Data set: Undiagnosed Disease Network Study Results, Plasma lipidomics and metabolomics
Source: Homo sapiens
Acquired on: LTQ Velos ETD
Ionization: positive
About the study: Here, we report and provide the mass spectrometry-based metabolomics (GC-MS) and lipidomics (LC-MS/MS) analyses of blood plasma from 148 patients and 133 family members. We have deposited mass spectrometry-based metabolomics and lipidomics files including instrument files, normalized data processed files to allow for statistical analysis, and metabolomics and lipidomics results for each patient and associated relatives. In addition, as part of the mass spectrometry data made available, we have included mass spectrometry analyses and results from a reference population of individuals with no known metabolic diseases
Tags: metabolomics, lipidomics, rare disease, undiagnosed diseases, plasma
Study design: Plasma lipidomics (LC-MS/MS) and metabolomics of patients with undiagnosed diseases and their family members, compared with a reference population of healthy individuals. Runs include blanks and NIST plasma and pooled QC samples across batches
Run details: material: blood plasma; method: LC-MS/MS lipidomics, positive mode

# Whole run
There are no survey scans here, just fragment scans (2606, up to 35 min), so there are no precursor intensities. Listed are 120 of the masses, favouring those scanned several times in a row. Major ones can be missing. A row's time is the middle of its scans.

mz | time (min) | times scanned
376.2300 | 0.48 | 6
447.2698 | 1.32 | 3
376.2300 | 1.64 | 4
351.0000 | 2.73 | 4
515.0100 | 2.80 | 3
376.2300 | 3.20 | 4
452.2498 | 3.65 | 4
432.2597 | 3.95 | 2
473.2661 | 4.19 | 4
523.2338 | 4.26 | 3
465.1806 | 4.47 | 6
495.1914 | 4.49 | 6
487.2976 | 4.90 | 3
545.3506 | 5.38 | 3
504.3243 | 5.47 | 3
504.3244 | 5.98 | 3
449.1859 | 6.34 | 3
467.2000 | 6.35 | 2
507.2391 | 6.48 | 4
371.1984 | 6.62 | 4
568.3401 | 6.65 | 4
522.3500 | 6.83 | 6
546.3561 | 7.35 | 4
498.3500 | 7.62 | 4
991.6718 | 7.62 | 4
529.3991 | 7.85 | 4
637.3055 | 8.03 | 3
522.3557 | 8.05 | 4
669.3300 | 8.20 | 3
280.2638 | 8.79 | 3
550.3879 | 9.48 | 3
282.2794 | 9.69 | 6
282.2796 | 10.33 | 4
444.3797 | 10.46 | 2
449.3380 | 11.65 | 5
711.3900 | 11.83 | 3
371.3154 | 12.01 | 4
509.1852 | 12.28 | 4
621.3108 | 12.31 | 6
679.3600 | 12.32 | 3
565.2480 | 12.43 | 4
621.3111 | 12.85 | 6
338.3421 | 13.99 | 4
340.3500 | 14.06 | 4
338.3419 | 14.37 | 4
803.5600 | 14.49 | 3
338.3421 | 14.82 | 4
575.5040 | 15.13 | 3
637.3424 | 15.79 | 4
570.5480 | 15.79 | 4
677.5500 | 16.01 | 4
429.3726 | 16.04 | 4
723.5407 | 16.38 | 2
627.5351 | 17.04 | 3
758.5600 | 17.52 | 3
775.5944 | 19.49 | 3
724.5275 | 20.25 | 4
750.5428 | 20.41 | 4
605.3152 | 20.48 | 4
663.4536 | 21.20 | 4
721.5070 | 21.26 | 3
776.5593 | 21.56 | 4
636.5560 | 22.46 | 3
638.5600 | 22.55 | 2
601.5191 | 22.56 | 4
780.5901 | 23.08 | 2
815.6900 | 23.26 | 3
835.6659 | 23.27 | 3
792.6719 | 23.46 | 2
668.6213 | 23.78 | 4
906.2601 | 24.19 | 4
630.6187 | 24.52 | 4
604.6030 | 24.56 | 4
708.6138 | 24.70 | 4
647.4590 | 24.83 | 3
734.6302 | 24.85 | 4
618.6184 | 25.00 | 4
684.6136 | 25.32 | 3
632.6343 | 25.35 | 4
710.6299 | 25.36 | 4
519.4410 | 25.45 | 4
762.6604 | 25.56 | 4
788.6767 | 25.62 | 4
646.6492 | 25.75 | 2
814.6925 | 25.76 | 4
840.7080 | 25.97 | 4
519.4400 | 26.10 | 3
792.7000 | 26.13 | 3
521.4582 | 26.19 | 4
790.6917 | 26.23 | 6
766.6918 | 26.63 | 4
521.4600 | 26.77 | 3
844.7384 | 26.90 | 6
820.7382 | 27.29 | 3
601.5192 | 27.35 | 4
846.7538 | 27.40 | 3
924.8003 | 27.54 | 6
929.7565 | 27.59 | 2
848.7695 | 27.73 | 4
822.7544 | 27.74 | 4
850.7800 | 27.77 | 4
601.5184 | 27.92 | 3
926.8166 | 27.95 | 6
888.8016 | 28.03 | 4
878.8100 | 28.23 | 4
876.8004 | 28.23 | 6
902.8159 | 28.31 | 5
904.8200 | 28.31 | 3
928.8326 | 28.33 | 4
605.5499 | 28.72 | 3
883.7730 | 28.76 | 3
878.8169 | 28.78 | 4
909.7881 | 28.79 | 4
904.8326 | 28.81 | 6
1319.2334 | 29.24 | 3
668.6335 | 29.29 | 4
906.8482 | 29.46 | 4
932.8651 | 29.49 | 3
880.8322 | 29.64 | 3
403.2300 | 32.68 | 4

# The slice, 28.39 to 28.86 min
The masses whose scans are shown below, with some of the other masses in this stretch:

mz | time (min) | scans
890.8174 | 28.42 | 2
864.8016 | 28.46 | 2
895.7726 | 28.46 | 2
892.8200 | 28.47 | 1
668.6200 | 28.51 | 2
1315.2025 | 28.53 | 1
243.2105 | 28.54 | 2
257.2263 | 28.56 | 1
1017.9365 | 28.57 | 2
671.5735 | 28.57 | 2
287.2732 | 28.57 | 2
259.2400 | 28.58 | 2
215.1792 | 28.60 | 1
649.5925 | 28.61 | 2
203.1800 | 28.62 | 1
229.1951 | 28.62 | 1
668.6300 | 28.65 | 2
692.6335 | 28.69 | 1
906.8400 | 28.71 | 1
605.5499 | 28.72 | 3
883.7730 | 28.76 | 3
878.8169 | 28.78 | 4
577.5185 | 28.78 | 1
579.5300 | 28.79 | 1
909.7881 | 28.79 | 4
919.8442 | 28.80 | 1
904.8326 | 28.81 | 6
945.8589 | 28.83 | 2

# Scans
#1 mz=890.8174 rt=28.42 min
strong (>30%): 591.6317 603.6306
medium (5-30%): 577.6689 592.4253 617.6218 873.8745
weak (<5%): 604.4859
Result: Ion formula C56H108NO6+; adduct and structure open. A better scan would help confirm this.
Peak formulas, by exact mass:
  617.6218 = C42H81O2+

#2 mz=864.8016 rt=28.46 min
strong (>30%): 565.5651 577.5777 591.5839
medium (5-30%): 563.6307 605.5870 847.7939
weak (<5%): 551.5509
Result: Ion formula probably C54H106NO6+.

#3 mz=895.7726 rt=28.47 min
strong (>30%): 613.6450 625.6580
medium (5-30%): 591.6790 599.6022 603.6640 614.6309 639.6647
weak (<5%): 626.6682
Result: Ion formula C56H104NaO6+; adduct and structure open. A better scan would help confirm this.

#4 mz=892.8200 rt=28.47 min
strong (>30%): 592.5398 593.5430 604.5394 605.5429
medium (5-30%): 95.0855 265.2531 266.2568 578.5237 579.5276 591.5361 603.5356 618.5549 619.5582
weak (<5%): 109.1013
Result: Ion formula C56H108NO6+; adduct and structure open. The selected precursor is its M+2 isotope peak.

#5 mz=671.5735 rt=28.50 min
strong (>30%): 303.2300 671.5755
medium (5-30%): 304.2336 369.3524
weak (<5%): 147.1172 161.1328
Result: Tentatively the lipid CE 18:2 (C45H76O2, [M+Na]+).
Peak formulas, by exact mass:
  147.1172 = C11H15+
  161.1328 = C12H17+
  303.2300 = C18H32NaO2+
  369.3524 = C27H45+
  671.5755 = C45H76NaO2+ precursor

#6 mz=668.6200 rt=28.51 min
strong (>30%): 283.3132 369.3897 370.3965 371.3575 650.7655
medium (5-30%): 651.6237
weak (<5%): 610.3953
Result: Ion formula probably C41H82NO5+. A better scan would help confirm this. Much of the strong signal is not assigned to this ion.

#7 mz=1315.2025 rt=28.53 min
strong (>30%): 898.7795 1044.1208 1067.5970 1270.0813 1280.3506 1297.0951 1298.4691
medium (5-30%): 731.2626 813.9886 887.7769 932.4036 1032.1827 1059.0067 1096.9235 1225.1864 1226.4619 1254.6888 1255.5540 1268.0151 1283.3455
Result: Ion formula C90H156NO4+; adduct and structure open. Another ion of the same compound would help confirm this.

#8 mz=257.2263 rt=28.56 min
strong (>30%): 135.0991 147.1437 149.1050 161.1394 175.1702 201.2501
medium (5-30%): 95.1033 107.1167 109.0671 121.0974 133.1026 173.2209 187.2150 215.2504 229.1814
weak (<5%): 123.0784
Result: Ion formula C19H29+; adduct and structure open. A better scan would help confirm this. Much of the strong signal is not assigned to this ion.

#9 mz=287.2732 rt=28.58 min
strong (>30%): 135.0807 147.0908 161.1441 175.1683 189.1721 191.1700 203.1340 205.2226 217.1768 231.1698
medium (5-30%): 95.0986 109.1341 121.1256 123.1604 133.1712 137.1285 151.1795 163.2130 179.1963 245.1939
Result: Ion formula C21H35+; adduct and structure open. A better scan would help confirm this. Much of the strong signal is not assigned to this ion.

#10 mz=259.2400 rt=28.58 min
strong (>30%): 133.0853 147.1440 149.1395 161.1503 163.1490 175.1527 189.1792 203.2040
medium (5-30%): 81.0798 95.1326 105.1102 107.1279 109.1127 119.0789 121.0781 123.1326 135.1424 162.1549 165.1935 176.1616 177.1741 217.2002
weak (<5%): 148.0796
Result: Unknown.

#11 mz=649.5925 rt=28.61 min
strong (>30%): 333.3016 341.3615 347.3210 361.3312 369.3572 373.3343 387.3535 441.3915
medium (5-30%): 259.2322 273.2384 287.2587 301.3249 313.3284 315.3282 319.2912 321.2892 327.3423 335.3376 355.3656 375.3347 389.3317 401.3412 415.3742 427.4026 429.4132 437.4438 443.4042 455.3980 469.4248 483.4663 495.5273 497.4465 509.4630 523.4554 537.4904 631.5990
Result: Appears at about the same time as scan 5, and together they fit one molecule, C45H76O2, as [M+Na]+ there and [M+H]+ here. The ion is then C45H77O2+.

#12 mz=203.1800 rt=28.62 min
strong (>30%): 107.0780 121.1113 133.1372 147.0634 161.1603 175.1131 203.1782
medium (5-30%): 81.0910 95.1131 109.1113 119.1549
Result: Ion formula probably C15H23+. A better scan would help confirm this. Much of the strong signal is not assigned to this ion.

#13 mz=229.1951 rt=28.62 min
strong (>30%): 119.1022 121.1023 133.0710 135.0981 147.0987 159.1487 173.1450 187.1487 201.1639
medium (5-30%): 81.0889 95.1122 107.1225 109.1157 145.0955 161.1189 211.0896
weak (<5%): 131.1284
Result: Precursor loses C2H4 to 201.1639, C3H6 to 187.1487.

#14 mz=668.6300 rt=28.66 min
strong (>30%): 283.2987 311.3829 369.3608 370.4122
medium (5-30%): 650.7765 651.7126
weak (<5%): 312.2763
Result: Ion formula probably C45H82NO2+. A better scan would help confirm this. Much of the strong signal is not assigned to this ion.

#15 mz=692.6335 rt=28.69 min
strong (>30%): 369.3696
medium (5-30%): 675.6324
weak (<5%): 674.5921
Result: Ion formula probably C47H82NO2+.

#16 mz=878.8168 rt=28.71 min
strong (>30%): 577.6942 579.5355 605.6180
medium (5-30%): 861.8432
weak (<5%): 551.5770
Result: Ion formula probably C55H108NO6+.

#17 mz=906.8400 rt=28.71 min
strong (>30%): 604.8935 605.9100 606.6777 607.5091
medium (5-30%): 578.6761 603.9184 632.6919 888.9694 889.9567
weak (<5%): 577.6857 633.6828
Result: Ion formula probably C57H110NO6+. The selected precursor is its M+2 isotope peak.

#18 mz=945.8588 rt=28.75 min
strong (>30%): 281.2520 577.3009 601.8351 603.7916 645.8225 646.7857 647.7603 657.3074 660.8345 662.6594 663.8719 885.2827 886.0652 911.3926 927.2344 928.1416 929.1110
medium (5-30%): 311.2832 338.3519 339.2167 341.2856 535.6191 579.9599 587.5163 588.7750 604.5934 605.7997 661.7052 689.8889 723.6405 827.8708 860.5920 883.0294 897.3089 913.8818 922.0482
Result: Ion formula probably C59H113N2O6+. Another ion of the same compound would help confirm this.

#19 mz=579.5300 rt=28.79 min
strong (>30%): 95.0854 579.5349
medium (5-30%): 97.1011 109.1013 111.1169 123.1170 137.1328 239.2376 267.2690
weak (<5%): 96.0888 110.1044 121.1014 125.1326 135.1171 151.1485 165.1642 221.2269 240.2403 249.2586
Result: Fragments with one fitting formula: 165.1642 C12H21+, 151.1485 C11H19+, 137.1328 C10H17+, 125.1326 C9H17+, 123.1170 C9H15+, 121.1014 C9H13+, 111.1169 C8H15+, 109.1013 C8H13+, 97.1011 C7H13+, 95.0854 C7H11+.

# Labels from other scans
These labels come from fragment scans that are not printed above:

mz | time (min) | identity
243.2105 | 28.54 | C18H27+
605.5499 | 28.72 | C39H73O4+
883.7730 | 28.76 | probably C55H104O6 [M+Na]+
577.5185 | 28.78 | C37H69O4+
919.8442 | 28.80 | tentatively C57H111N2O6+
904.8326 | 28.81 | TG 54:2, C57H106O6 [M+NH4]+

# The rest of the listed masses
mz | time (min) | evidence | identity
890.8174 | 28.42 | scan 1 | probably C56H108NO6+
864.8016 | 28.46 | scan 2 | tentatively C54H106NO6+
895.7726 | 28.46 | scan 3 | probably C56H104NaO6+
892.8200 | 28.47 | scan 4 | perhaps an isotope peak of C56H108NO6+
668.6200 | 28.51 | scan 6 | tentatively C41H82NO5+ (the spectrum may be mixed)
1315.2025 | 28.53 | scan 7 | probably C90H156NO4+
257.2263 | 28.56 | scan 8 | probably C19H29+ (the spectrum may be mixed)
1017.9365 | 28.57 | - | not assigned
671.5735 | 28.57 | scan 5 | tentatively CE 18:2, C45H76O2 [M+Na]+
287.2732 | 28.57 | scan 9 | probably C21H35+ (the spectrum may be mixed)
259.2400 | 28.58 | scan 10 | not assigned
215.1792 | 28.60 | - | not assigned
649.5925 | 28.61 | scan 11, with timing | probably [M+H]+ of the molecule that gives 671.5735 (tentatively CE 18:2)
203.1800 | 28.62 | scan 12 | tentatively C15H23+ (the spectrum may be mixed)
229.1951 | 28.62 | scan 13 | not assigned
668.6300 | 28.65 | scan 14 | tentatively C45H82NO2+ (the spectrum may be mixed)
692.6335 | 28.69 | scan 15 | tentatively C47H82NO2+
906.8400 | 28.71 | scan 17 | perhaps an isotope peak of C57H110NO6+
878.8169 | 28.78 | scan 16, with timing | probably [M+NH4]+ of the molecule that gives 883.7730 (C55H104O6)
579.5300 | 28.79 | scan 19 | not assigned
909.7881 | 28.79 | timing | probably [M+Na]+ of the molecule that gives 904.8326 (TG 54:2)
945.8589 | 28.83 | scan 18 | tentatively C59H113N2O6+

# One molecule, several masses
- At 28.57 min, 2 masses probably come from one molecule, tentatively CE 18:2 (C45H76O2): 671.5735 [M+Na]+ and 649.5925 [M+H]+.
- At 28.76 min, 2 masses probably come from one molecule, C55H104O6: 883.7730 [M+Na]+ and 878.8169 [M+NH4]+.
- At 28.81 min, 2 masses probably come from one molecule, TG 54:2 (C57H106O6): 904.8326 [M+NH4]+ and 909.7881 [M+Na]+.